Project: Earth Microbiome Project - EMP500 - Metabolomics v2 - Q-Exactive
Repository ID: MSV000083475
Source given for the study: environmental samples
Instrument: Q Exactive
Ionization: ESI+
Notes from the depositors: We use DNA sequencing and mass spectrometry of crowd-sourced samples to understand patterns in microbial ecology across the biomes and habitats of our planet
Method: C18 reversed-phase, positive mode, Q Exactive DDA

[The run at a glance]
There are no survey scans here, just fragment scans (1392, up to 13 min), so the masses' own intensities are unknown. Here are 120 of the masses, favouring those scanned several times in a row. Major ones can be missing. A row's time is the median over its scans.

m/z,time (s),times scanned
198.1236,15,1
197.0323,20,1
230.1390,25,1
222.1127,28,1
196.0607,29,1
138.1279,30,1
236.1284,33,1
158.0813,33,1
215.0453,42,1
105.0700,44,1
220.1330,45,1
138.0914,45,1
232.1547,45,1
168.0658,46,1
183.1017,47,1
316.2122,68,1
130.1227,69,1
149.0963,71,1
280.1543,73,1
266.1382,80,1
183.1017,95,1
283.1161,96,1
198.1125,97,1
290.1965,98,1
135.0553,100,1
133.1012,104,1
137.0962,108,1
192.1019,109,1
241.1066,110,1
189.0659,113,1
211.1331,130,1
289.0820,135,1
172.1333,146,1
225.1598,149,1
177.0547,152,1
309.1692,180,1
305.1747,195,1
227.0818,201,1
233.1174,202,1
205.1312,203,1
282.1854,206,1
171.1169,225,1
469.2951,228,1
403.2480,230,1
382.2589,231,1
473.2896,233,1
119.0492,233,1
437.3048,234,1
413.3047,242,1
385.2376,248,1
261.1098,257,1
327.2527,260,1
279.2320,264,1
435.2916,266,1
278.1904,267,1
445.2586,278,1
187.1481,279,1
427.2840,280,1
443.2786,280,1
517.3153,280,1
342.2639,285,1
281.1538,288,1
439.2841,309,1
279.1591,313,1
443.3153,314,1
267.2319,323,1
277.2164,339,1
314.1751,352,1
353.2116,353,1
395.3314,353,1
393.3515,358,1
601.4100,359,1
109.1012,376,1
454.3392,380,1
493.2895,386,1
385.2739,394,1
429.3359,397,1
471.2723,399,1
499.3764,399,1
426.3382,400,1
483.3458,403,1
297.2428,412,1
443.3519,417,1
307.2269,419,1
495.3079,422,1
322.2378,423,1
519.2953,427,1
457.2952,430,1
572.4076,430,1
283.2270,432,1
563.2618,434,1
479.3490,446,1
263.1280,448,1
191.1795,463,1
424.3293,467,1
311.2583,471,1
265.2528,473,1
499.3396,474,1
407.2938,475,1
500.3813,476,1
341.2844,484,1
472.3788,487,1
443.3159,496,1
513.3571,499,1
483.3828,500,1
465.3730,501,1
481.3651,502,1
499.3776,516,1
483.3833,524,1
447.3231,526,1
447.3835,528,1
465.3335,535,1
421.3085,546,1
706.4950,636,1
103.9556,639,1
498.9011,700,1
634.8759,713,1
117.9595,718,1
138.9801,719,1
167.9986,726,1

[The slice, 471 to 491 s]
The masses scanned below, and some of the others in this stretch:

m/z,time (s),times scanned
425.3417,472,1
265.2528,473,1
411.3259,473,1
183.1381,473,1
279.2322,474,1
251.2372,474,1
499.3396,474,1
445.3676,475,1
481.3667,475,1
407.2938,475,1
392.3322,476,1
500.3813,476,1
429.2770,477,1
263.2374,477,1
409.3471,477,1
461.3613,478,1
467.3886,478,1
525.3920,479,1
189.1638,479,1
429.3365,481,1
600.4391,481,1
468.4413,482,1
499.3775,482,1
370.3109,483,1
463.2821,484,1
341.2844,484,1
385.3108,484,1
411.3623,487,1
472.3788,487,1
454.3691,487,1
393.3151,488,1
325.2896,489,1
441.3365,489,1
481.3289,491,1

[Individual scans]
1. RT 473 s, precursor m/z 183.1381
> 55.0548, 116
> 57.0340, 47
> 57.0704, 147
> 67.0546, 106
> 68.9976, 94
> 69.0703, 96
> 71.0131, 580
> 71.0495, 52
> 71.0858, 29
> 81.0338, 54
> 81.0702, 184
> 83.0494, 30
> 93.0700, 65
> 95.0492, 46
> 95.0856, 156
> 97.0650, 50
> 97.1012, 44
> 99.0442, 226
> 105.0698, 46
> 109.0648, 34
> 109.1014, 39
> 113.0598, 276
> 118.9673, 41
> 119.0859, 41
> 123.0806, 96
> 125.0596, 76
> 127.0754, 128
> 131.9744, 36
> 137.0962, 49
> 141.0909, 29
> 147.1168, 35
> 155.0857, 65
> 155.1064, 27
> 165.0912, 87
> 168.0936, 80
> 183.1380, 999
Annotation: Likely formula C11H18O2 ([M+H]+, ion C11H19O2+). (p = 0.93).
Annotated peaks: m/z 183.1380 C11H19O2+ precursor; m/z 155.1064 C9H15O2+ (loss of C2H4); m/z 141.0909 C8H13O2+ (loss of C3H6); m/z 137.0962 C9H13O+ (loss of C2H6O); m/z 127.0754 C7H11O2+ (loss of C4H8); m/z 125.0596 C7H9O2+ (loss of C4H10); m/z 123.0806 C8H11O+ (loss of C3H8O); m/z 119.0859 C9H11+; m/z 113.0598 C6H9O2+ (loss of C5H10); m/z 109.1014 C8H13+ (loss of C3H6O2); m/z 109.0648 C7H9O+ (loss of C4H10O); m/z 105.0698 C8H9+; m/z 99.0442 C5H7O2+ (loss of C6H12); m/z 97.1012 C7H13+ (loss of C4H6O2); m/z 97.0650 C6H9O+ (loss of C5H10O); m/z 95.0856 C7H11+ (loss of C4H8O2); m/z 95.0492 C6H7O+ (loss of C5H12O); m/z 93.0700 C7H9+ (loss of C4H10O2); m/z 83.0494 C5H7O+ (loss of C6H12O); m/z 81.0702 C6H9+ (loss of C5H10O2); m/z 81.0338 C5H5O+ (loss of C6H14O); m/z 71.0858 C5H11+ (loss of C6H8O2); m/z 71.0495 C4H7O+ (loss of C7H12O); m/z 71.0131 C3H3O2+ (loss of C8H16); m/z 69.0703 C5H9+ (loss of C6H10O2); m/z 68.9976 C3HO2+ (loss of C8H18); m/z 67.0546 C5H7+ (loss of C6H12O2); m/z 57.0704 C4H9+ (loss of C7H10O2); m/z 57.0340 C3H5O+ (loss of C8H14O); m/z 55.0548 C4H7+ (loss of C7H12O2)

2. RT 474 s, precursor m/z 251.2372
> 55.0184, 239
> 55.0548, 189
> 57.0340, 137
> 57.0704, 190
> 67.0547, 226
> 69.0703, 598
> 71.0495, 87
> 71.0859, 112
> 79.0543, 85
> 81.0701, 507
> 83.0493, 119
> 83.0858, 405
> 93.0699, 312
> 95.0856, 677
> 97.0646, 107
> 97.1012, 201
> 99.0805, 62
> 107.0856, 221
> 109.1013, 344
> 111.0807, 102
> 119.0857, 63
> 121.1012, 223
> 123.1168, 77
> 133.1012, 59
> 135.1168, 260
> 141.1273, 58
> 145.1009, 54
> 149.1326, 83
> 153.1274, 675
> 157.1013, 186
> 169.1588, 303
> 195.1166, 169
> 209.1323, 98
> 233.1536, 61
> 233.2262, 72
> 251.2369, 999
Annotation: Likely formula C17H30O ([M+H]+, ion C17H31O+). (p = 0.82). Likely class: Organooxygen compounds.
Annotated peaks: m/z 251.2369 C17H31O+ precursor; m/z 233.2262 C17H29+ (loss of H2O); m/z 169.1588 C11H21O+ (loss of C6H10); m/z 153.1274 C10H17O+ (loss of C7H14); m/z 141.1273 C9H17O+ (loss of C8H14); m/z 119.0857 C9H11+; m/z 111.0807 C7H11O+ (loss of C10H20); m/z 109.1013 C8H13+ (loss of C9H18O); m/z 107.0856 C8H11+ (loss of C9H20O); m/z 99.0805 C6H11O+ (loss of C11H20); m/z 97.1012 C7H13+ (loss of C10H18O); m/z 97.0646 C6H9O+ (loss of C11H22); m/z 95.0856 C7H11+ (loss of C10H20O); m/z 93.0699 C7H9+ (loss of C10H22O); m/z 83.0858 C6H11+ (loss of C11H20O); m/z 83.0493 C5H7O+ (loss of C12H24); m/z 81.0701 C6H9+ (loss of C11H22O); m/z 79.0543 C6H7+ (loss of C11H24O); m/z 71.0859 C5H11+ (loss of C12H20O); m/z 71.0495 C4H7O+ (loss of C13H24); m/z 69.0703 C5H9+ (loss of C12H22O); m/z 67.0547 C5H7+ (loss of C12H24O); m/z 57.0704 C4H9+ (loss of C13H22O); m/z 57.0340 C3H5O+ (loss of C14H26); m/z 55.0548 C4H7+ (loss of C13H24O); m/z 55.0184 C3H3O+ (loss of C14H28)
Ranked candidates for C17H30O [M+H]+: 0.11 CCCCCCCCC(=O)C=CC1CCCCC1 (in silico); 0.89 something else

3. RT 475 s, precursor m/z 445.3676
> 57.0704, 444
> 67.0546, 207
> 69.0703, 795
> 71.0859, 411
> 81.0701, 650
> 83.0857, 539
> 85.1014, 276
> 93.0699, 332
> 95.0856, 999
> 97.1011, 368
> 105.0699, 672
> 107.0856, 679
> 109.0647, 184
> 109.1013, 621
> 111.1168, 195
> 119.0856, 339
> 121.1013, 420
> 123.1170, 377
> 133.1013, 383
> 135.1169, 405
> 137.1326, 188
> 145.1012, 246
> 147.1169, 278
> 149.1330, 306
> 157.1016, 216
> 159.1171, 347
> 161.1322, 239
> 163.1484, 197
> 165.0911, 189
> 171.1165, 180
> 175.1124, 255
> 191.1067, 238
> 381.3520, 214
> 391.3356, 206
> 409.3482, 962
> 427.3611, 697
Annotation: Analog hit: cholestan-6-oxo-3,5-diol (LMST01010126) | CC(C)CCCC(C)C1CCC2C3CC(=O)C4(O)CC(O)CCC4(C)C3CCC12C | [M+H-H2O]+ | delta +44.0262 | +C2H4O. Ion formula C29H49O3+. The scaffold is a hypothesis.
Annotated peaks: m/z 409.3482 C29H45O+ (loss of 2 H2O); m/z 175.1124 C12H15O+; m/z 165.0911 C10H13O2+; m/z 163.1484 C12H19+; m/z 119.0856 C9H11+; m/z 111.1168 C8H15+; m/z 109.1013 C8H13+; m/z 107.0856 C8H11+; m/z 105.0699 C8H9+; m/z 97.1011 C7H13+; m/z 95.0856 C7H11+; m/z 93.0699 C7H9+; m/z 83.0857 C6H11+; m/z 81.0701 C6H9+; m/z 71.0859 C5H11+; m/z 69.0703 C5H9+; m/z 67.0546 C5H7+; m/z 57.0704 C4H9+

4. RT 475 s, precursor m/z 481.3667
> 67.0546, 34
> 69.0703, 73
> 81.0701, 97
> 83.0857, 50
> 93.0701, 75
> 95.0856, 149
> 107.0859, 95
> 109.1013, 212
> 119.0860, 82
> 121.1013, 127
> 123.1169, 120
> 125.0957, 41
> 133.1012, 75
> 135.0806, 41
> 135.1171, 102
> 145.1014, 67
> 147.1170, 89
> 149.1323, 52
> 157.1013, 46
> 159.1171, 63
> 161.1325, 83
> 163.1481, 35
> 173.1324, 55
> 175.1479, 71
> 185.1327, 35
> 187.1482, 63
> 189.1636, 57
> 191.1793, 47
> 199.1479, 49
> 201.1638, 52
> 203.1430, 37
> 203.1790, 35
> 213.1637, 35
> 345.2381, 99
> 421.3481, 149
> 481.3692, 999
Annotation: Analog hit: methyl betulonate | C=C(C)C1CCC2(C(=O)OC)CCC3(C)C(CCC4C5(C)CCC(=O)C(C)(C)C5CCC43C)C12 | [M+H-H2O]+ | delta +30.0106 | +CH2O. Ion formula C32H49O3+. Treat the relationship as a lead only.
Annotated peaks: m/z 481.3692 C32H49O3+ precursor; m/z 421.3481 C30H45O+ (loss of C2H4O2); m/z 213.1637 C16H21+; m/z 203.1790 C15H23+; m/z 203.1430 C14H19O+; m/z 201.1638 C15H21+; m/z 199.1479 C15H19+; m/z 191.1793 C14H23+; m/z 189.1636 C14H21+; m/z 185.1327 C14H17+; m/z 163.1481 C12H19+; m/z 135.0806 C9H11O+; m/z 125.0957 C8H13O+; m/z 119.0860 C9H11+; m/z 109.1013 C8H13+; m/z 107.0859 C8H11+; m/z 95.0856 C7H11+; m/z 93.0701 C7H9+; m/z 83.0857 C6H11+; m/z 81.0701 C6H9+; m/z 69.0703 C5H9+; m/z 67.0546 C5H7+

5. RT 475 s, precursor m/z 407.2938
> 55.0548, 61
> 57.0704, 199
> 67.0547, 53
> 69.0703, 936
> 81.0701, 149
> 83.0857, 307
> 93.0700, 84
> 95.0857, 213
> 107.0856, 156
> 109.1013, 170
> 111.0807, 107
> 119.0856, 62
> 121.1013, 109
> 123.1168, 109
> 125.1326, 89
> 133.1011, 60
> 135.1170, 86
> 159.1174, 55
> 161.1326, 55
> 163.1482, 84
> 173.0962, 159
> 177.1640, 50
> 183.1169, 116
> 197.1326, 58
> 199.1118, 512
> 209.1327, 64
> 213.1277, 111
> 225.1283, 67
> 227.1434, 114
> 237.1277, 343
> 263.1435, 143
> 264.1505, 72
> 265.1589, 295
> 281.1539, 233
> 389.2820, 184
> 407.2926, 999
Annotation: Composition C28H39O2+; not identified further. (p = 0.97).
Annotated peaks: m/z 407.2926 C28H39O2+ precursor; m/z 281.1539 C19H21O2+ (loss of C9H18); m/z 265.1589 C19H21O+ (loss of C9H18O); m/z 263.1435 C19H19O+ (loss of C9H20O); m/z 237.1277 C17H17O+ (loss of C11H22O); m/z 227.1434 C16H19O+ (loss of C12H20O); m/z 225.1283 C16H17O+ (loss of C12H22O); m/z 213.1277 C15H17O+ (loss of C13H22O); m/z 209.1327 C16H17+ (loss of C12H22O2); m/z 199.1118 C14H15O+; m/z 197.1326 C15H17+; m/z 183.1169 C14H15+; m/z 177.1640 C13H21+; m/z 173.0962 C12H13O+; m/z 163.1482 C12H19+; m/z 125.1326 C9H17+; m/z 119.0856 C9H11+; m/z 111.0807 C7H11O+; m/z 109.1013 C8H13+; m/z 107.0856 C8H11+; m/z 95.0857 C7H11+; m/z 93.0700 C7H9+; m/z 83.0857 C6H11+; m/z 81.0701 C6H9+; m/z 69.0703 C5H9+; m/z 67.0547 C5H7+; m/z 57.0704 C4H9+; m/z 55.0548 C4H7+

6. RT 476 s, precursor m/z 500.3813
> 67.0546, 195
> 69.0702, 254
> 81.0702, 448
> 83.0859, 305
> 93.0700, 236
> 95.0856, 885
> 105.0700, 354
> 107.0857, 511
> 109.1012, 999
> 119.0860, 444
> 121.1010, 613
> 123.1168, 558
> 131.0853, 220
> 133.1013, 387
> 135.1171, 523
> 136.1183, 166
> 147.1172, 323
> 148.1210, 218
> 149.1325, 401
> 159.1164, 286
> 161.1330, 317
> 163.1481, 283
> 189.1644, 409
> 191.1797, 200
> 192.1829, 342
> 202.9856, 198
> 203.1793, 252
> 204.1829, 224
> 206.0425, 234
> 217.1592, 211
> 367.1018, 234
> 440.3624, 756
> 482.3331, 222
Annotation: By mass alone: 163.1481 C12H19+, 119.0860 C9H11+, 109.1012 C8H13+, 107.0857 C8H11+, 105.0700 C8H9+, 95.0856 C7H11+, 93.0700 C7H9+, 83.0859 C6H11+, 81.0702 C6H9+, 69.0702 C5H9+, 67.0546 C5H7+.

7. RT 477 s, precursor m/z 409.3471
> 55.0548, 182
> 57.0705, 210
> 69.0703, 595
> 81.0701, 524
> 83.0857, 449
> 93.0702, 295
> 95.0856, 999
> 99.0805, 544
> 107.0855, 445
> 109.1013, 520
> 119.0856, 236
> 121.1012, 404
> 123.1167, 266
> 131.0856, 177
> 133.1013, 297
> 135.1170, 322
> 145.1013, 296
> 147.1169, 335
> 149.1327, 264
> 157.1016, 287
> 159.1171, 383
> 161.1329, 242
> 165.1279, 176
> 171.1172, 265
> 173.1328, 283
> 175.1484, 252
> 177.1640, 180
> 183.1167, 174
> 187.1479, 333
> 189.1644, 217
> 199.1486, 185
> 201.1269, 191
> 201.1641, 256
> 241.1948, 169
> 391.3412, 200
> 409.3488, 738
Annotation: Composition C29H45O+; not identified further. (p = 1.00).
Annotated peaks: m/z 409.3488 C29H45O+ precursor; m/z 241.1948 C18H25+ (loss of C11H20O); m/z 201.1641 C15H21+; m/z 201.1269 C14H17O+; m/z 199.1486 C15H19+; m/z 189.1644 C14H21+; m/z 183.1167 C14H15+; m/z 177.1640 C13H21+; m/z 165.1279 C11H17O+; m/z 119.0856 C9H11+; m/z 109.1013 C8H13+; m/z 107.0855 C8H11+; m/z 99.0805 C6H11O+; m/z 95.0856 C7H11+; m/z 93.0702 C7H9+; m/z 83.0857 C6H11+; m/z 81.0701 C6H9+; m/z 69.0703 C5H9+; m/z 57.0705 C4H9+; m/z 55.0548 C4H7+

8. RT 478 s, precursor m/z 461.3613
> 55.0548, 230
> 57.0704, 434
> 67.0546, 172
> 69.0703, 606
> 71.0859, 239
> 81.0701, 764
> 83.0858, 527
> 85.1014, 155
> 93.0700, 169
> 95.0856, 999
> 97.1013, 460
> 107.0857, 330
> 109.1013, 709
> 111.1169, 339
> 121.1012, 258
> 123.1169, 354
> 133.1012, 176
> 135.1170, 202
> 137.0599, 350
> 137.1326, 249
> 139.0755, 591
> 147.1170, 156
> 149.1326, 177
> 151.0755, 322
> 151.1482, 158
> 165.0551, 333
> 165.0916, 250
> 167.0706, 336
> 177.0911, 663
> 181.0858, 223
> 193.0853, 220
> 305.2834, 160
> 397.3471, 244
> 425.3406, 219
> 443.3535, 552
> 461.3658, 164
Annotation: Composition C29H49O4+; not identified further. (p = 0.99). Likely class: Prenol lipids.
Annotated peaks: m/z 461.3658 C29H49O4+ precursor; m/z 443.3535 C29H47O3+ (loss of H2O); m/z 425.3406 C29H45O2+ (loss of 2 H2O); m/z 397.3471 C28H45O+ (loss of CH2O2 + H2O); m/z 305.2834 C21H37O+ (loss of C8H12O3); m/z 193.0853 C11H13O3+; m/z 181.0858 C10H13O3+; m/z 177.0911 C11H13O2+; m/z 167.0706 C9H11O3+; m/z 165.0916 C10H13O2+; m/z 165.0551 C9H9O3+; m/z 151.1482 C11H19+; m/z 151.0755 C9H11O2+; m/z 139.0755 C8H11O2+; m/z 137.1326 C10H17+; m/z 137.0599 C8H9O2+; m/z 111.1169 C8H15+; m/z 109.1013 C8H13+; m/z 107.0857 C8H11+; m/z 97.1013 C7H13+; m/z 95.0856 C7H11+; m/z 93.0700 C7H9+; m/z 85.1014 C6H13+; m/z 83.0858 C6H11+; m/z 81.0701 C6H9+; m/z 71.0859 C5H11+; m/z 69.0703 C5H9+; m/z 67.0546 C5H7+; m/z 57.0704 C4H9+; m/z 55.0548 C4H7+

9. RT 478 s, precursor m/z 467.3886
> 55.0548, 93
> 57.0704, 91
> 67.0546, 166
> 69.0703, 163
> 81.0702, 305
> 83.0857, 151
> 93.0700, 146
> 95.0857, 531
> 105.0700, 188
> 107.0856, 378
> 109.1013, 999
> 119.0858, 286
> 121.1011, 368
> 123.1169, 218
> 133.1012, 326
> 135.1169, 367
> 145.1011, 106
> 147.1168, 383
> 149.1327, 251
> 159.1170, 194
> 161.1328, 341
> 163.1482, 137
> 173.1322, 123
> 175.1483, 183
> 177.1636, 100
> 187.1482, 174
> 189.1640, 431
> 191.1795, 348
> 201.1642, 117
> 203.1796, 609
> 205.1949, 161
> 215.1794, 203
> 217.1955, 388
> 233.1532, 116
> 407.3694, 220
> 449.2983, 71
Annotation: Composition C32H51O2+; not identified further. (p = 1.00). Likely class: Prenol lipids.
Annotated peaks: m/z 233.1532 C15H21O2+; m/z 217.1955 C16H25+; m/z 215.1794 C16H23+; m/z 205.1949 C15H25+; m/z 203.1796 C15H23+; m/z 201.1642 C15H21+; m/z 191.1795 C14H23+; m/z 189.1640 C14H21+; m/z 177.1636 C13H21+; m/z 163.1482 C12H19+; m/z 119.0858 C9H11+; m/z 109.1013 C8H13+; m/z 107.0856 C8H11+; m/z 105.0700 C8H9+; m/z 95.0857 C7H11+; m/z 93.0700 C7H9+; m/z 83.0857 C6H11+; m/z 81.0702 C6H9+; m/z 69.0703 C5H9+; m/z 67.0546 C5H7+; m/z 57.0704 C4H9+; m/z 55.0548 C4H7+

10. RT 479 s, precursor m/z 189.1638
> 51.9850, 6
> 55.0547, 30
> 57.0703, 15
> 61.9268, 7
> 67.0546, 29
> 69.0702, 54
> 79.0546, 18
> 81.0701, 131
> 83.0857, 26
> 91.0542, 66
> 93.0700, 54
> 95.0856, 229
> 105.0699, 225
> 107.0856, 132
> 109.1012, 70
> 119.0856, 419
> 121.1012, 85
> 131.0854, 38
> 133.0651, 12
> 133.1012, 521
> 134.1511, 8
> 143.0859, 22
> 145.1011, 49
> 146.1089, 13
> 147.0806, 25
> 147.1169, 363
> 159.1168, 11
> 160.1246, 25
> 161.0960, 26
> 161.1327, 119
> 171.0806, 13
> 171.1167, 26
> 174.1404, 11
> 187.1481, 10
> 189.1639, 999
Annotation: Composition C14H21+; not identified further. (p = 1.00).
Annotated peaks: m/z 189.1639 C14H21+ precursor; m/z 119.0856 C9H11+ (loss of C5H10); m/z 109.1012 C8H13+ (loss of C6H8); m/z 107.0856 C8H11+ (loss of C6H10); m/z 105.0699 C8H9+ (loss of C6H12); m/z 95.0856 C7H11+ (loss of C7H10); m/z 93.0700 C7H9+ (loss of C7H12); m/z 91.0542 C7H7+ (loss of C7H14); m/z 83.0857 C6H11+ (loss of C8H10); m/z 81.0701 C6H9+ (loss of C8H12); m/z 69.0702 C5H9+ (loss of C9H12); m/z 67.0546 C5H7+ (loss of C9H14); m/z 55.0547 C4H7+ (loss of C10H14)

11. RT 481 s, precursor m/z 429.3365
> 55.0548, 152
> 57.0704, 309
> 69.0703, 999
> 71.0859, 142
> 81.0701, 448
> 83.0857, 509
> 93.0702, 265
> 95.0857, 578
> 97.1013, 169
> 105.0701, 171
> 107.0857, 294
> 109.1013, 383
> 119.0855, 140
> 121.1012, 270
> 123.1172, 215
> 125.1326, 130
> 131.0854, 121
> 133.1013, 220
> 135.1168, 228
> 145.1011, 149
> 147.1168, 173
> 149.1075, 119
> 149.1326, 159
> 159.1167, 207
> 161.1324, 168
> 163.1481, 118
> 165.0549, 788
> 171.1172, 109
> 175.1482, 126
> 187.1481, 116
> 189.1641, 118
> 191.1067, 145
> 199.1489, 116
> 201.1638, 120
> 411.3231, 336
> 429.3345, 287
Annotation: Likely formula C28H44O3 ([M+H]+, ion C28H45O3+). (p = 0.95). Likely class: Steroids and steroid derivatives.
Annotated peaks: m/z 429.3345 C28H45O3+ precursor; m/z 201.1638 C15H21+; m/z 199.1489 C15H19+; m/z 191.1067 C12H15O2+; m/z 189.1641 C14H21+; m/z 165.0549 C9H9O3+; m/z 163.1481 C12H19+; m/z 125.1326 C9H17+; m/z 119.0855 C9H11+; m/z 109.1013 C8H13+; m/z 107.0857 C8H11+; m/z 105.0701 C8H9+; m/z 97.1013 C7H13+; m/z 95.0857 C7H11+; m/z 93.0702 C7H9+; m/z 83.0857 C6H11+; m/z 81.0701 C6H9+; m/z 71.0859 C5H11+; m/z 69.0703 C5H9+; m/z 57.0704 C4H9+; m/z 55.0548 C4H7+
Ranked candidates for C28H44O3 [M+H]+: 0.27 Ergosterol peroxide, CC(C)C(C)C=CC(C)C1CCC2C1(C)CCC1C23C=CC2(CC(O)CCC12C)OO3; 0.14 CC(C)C(C)C=CC(C)C1CCC2C3C4=CC5(CC(O)CCC5(C)C3CCC12C)OO4; 0.10 3beta,5alpha-dihydroxyergosta-7,22-dien-6-one, CC(C)C(C)C=CC(C)C1CCC2C3=CC(=O)C4(O)CC(O)CCC4(C)C3CCC21C; 0.06 Sarocladione, CC1=CCCC2(C)C(CCC2C(C)C=CC(C)C(C)C)C(=O)C2CC(=O)CC(CC1)O2; 0.04 CC(C)C(C)C=CC(C)C1CCC2(C)C1CCC1C3(C)CCC(O)CC34C=CC12OO4; 0.39 something else

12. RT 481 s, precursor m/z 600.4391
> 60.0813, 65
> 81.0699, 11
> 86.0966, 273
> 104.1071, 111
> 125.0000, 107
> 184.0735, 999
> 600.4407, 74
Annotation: Likely the lipid LPC 25:2 or its isomer PC O-25:2 (C33H64NO7P, [M+H-H2O]+). (p = 0.71).
Annotated peaks: m/z 600.4407 C33H63NO6P+ precursor; m/z 184.0735 C5H15NO4P+; m/z 125.0000 C2H6O4P+; m/z 104.1071 C5H14NO+; m/z 86.0966 C5H12N+; m/z 60.0813 C3H10N+

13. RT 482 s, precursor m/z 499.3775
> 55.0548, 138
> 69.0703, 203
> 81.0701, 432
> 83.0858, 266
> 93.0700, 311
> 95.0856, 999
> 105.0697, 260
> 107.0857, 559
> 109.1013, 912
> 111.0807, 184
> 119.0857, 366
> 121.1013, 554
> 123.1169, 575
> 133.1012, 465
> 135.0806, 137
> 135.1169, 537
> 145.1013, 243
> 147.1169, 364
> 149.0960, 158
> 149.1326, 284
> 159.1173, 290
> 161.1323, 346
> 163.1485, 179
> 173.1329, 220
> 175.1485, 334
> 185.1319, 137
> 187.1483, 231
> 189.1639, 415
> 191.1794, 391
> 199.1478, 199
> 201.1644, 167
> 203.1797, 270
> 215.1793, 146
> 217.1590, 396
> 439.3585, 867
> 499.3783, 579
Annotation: Composition C32H51O4+; not identified further. (p = 1.00). Likely class: Prenol lipids.
Annotated peaks: m/z 499.3783 C32H51O4+ precursor; m/z 439.3585 C30H47O2+ (loss of C2H4O2); m/z 217.1590 C15H21O+; m/z 215.1793 C16H23+; m/z 203.1797 C15H23+; m/z 201.1644 C15H21+; m/z 199.1478 C15H19+; m/z 191.1794 C14H23+; m/z 189.1639 C14H21+; m/z 185.1319 C14H17+; m/z 163.1485 C12H19+; m/z 149.0960 C10H13O+; m/z 135.0806 C9H11O+; m/z 119.0857 C9H11+; m/z 111.0807 C7H11O+; m/z 109.1013 C8H13+; m/z 107.0857 C8H11+; m/z 105.0697 C8H9+; m/z 95.0856 C7H11+; m/z 93.0700 C7H9+; m/z 83.0858 C6H11+; m/z 81.0701 C6H9+; m/z 69.0703 C5H9+; m/z 55.0548 C4H7+

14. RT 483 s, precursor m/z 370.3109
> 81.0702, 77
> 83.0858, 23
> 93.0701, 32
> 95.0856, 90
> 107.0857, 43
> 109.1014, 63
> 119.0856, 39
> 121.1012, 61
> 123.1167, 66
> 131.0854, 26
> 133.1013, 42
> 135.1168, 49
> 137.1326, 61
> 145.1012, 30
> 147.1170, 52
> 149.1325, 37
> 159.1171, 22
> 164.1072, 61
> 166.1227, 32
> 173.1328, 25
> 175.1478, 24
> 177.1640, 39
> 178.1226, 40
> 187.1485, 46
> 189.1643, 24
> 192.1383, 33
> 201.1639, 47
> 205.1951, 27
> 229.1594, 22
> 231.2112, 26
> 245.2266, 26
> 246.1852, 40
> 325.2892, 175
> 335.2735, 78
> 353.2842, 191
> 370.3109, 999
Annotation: Likely formula C25H39NO ([M+H]+, ion C25H40NO+). (p = 0.84).
Annotated peaks: m/z 370.3109 C25H40NO+ precursor; m/z 353.2842 C25H37O+ (loss of NH3); m/z 335.2735 C25H35+ (loss of H2O + NH3); m/z 325.2892 C24H37+ (loss of CH3NO); m/z 246.1852 C16H24NO+ (loss of C9H16); m/z 245.2266 C18H29+ (loss of C7H11NO); m/z 231.2112 C17H27+ (loss of C8H13NO); m/z 229.1594 C16H21O+ (loss of C9H19N); m/z 205.1951 C15H25+ (loss of C10H15NO); m/z 201.1639 C15H21+ (loss of C10H19NO); m/z 192.1383 C12H18NO+ (loss of C13H22); m/z 189.1643 C14H21+ (loss of C11H19NO); m/z 178.1226 C11H16NO+ (loss of C14H24); m/z 177.1640 C13H21+ (loss of C12H19NO); m/z 166.1227 C10H16NO+; m/z 164.1072 C10H14NO+; m/z 137.1326 C10H17+; m/z 119.0856 C9H11+; m/z 109.1014 C8H13+; m/z 107.0857 C8H11+; m/z 95.0856 C7H11+; m/z 93.0701 C7H9+; m/z 83.0858 C6H11+; m/z 81.0702 C6H9+

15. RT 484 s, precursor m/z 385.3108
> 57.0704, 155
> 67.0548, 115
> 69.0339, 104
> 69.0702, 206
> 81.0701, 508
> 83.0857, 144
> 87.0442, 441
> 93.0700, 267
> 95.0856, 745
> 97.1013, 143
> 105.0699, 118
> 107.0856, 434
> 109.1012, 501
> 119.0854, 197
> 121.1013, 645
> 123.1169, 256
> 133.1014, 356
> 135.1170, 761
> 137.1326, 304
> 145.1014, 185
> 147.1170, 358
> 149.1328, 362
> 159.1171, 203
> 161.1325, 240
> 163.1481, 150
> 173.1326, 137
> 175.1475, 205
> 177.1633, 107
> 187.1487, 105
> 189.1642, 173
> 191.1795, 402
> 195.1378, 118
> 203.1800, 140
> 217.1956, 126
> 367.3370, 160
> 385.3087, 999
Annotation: Composition C26H41O2+; not identified further. (p = 1.00). Likely class: Steroids and steroid derivatives.
Annotated peaks: m/z 385.3087 C26H41O2+ precursor; m/z 217.1956 C16H25+ (loss of C10H16O2); m/z 203.1800 C15H23+ (loss of C11H18O2); m/z 195.1378 C12H19O2+ (loss of C14H22); m/z 191.1795 C14H23+ (loss of C12H18O2); m/z 189.1642 C14H21+ (loss of C12H20O2); m/z 177.1633 C13H21+; m/z 163.1481 C12H19+; m/z 137.1326 C10H17+; m/z 119.0854 C9H11+; m/z 109.1012 C8H13+; m/z 107.0856 C8H11+; m/z 105.0699 C8H9+; m/z 97.1013 C7H13+; m/z 95.0856 C7H11+; m/z 93.0700 C7H9+; m/z 87.0442 C4H7O2+; m/z 83.0857 C6H11+; m/z 81.0701 C6H9+; m/z 69.0702 C5H9+; m/z 69.0339 C4H5O+; m/z 67.0548 C5H7+; m/z 57.0704 C4H9+

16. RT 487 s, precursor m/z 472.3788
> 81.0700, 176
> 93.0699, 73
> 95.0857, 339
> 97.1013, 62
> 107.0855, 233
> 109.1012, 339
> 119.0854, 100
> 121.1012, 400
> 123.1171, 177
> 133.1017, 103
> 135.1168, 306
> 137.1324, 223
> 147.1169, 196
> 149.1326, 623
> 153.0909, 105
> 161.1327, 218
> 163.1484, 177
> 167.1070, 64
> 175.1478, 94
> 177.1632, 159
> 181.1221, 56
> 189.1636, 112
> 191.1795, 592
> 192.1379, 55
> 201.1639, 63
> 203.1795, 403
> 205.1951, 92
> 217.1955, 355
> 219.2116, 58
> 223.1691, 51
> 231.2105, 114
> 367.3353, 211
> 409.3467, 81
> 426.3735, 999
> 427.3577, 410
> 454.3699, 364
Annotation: Likely formula C30H49NO3 ([M+H]+, ion C30H50NO3+). (p = 0.89).
Annotated peaks: m/z 427.3577 C29H47O2+ (loss of CH3NO); m/z 426.3735 C29H48NO+ (loss of CH2O2); m/z 409.3467 C29H45O+ (loss of CH5NO2); m/z 367.3353 C27H43+ (loss of C3H7NO3); m/z 231.2105 C17H27+; m/z 223.1691 C14H23O2+; m/z 219.2116 C16H27+; m/z 217.1955 C16H25+; m/z 205.1951 C15H25+; m/z 203.1795 C15H23+; m/z 201.1639 C15H21+; m/z 192.1379 C12H18NO+; m/z 191.1795 C14H23+; m/z 189.1636 C14H21+; m/z 181.1221 C11H17O2+; m/z 177.1632 C13H21+; m/z 167.1070 C10H15O2+; m/z 163.1484 C12H19+; m/z 153.0909 C9H13O2+; m/z 137.1324 C10H17+; m/z 119.0854 C9H11+; m/z 109.1012 C8H13+; m/z 107.0855 C8H11+; m/z 97.1013 C7H13+; m/z 95.0857 C7H11+; m/z 93.0699 C7H9+; m/z 81.0700 C6H9+

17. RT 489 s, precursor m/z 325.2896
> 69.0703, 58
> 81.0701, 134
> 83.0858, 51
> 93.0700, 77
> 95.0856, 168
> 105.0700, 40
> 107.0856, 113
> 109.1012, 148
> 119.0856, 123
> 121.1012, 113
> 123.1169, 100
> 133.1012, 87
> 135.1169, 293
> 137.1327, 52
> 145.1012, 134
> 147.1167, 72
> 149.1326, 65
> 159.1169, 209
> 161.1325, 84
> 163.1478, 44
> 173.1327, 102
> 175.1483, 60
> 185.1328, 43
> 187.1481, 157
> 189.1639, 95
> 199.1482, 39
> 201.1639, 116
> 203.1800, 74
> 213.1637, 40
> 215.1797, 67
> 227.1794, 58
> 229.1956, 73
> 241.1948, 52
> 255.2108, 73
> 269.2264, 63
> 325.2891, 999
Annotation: Composition C24H37+; not identified further. (p = 0.94).
Annotated peaks: m/z 325.2891 C24H37+ precursor; m/z 269.2264 C20H29+ (loss of C4H8); m/z 255.2108 C19H27+ (loss of C5H10); m/z 241.1948 C18H25+ (loss of C6H12); m/z 229.1956 C17H25+ (loss of C7H12); m/z 227.1794 C17H23+ (loss of C7H14); m/z 215.1797 C16H23+ (loss of C8H14); m/z 213.1637 C16H21+ (loss of C8H16); m/z 203.1800 C15H23+ (loss of C9H14); m/z 201.1639 C15H21+ (loss of C9H16); m/z 199.1482 C15H19+ (loss of C9H18); m/z 189.1639 C14H21+ (loss of C10H16); m/z 185.1328 C14H17+ (loss of C10H20); m/z 163.1478 C12H19+ (loss of C12H18); m/z 137.1327 C10H17+ (loss of C14H20); m/z 119.0856 C9H11+; m/z 109.1012 C8H13+; m/z 107.0856 C8H11+; m/z 105.0700 C8H9+; m/z 95.0856 C7H11+; m/z 93.0700 C7H9+; m/z 83.0858 C6H11+; m/z 81.0701 C6H9+; m/z 69.0703 C5H9+

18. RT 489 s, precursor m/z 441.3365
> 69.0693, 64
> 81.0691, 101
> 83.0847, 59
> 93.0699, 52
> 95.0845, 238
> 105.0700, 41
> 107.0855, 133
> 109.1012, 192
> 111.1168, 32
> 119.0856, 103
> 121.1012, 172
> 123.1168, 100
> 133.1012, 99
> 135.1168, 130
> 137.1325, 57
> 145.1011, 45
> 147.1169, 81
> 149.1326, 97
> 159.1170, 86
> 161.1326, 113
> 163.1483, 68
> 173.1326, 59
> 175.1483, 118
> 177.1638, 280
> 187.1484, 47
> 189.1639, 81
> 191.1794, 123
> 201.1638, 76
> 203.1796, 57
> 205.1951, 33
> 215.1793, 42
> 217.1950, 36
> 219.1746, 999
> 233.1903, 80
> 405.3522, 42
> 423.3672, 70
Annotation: Level 3: related to the [M+H-H2O]+ ion of Beta-Boswellic acid, CC1CCC2(C)CCC3(C)C(=CCC4C5(C)CCC(O)C(C)(C(=O)O)C5CCC43C)C2C1C, with +O -CH2 (+1.9793 Da). Ion formula C29H45O3+. The link is tentative.
Annotated peaks: m/z 233.1903 C16H25O+; m/z 219.1746 C15H23O+; m/z 217.1950 C16H25+; m/z 215.1793 C16H23+; m/z 205.1951 C15H25+; m/z 203.1796 C15H23+; m/z 201.1638 C15H21+; m/z 191.1794 C14H23+; m/z 189.1639 C14H21+; m/z 177.1638 C13H21+; m/z 163.1483 C12H19+; m/z 137.1325 C10H17+; m/z 119.0856 C9H11+; m/z 111.1168 C8H15+; m/z 109.1012 C8H13+; m/z 107.0855 C8H11+; m/z 105.0700 C8H9+; m/z 93.0699 C7H9+; m/z 83.0847 C6H11+; m/z 81.0691 C6H9+; m/z 69.0693 C5H9+

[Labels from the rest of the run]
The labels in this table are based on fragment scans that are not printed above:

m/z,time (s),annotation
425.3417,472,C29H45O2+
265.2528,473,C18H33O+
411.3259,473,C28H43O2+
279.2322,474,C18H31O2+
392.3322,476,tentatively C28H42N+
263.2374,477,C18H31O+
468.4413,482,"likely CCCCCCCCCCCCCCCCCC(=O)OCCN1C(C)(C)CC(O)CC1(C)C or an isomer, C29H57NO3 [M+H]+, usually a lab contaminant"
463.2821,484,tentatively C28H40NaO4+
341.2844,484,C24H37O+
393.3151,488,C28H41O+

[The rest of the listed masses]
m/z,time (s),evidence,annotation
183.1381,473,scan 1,probably C11H18O2 [M+H]+
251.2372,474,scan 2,probably C17H30O [M+H]+
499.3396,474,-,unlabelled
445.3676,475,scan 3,C29H49O3+
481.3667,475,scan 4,C32H49O3+
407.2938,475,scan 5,C28H39O2+
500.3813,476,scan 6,unlabelled
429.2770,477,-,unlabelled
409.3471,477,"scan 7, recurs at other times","C29H45O+ (perhaps background, or a peak's tail)"
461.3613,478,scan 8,C29H49O4+
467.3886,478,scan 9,C32H51O2+
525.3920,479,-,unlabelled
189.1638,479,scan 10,C14H21+
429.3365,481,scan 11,probably C28H44O3 [M+H]+
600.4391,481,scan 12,"likely LPC 25:2 or its isomer PC O-25:2, C33H64NO7P [M+H-H2O]+"
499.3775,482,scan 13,C32H51O4+
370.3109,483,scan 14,probably C25H39NO [M+H]+
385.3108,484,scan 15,C26H41O2+
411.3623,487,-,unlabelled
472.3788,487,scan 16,probably C30H49NO3 [M+H]+
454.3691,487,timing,probably [M+H-H2O]+ of the molecule that gives 472.3788 (C30H49NO3)
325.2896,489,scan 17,C24H37+
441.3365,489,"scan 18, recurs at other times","C29H45O3+ (perhaps background, or a peak's tail)"
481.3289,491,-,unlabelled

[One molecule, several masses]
- At 487 s, 2 masses probably come from one molecule, C30H49NO3: 472.3788 [M+H]+ and 454.3691 [M+H-H2O]+.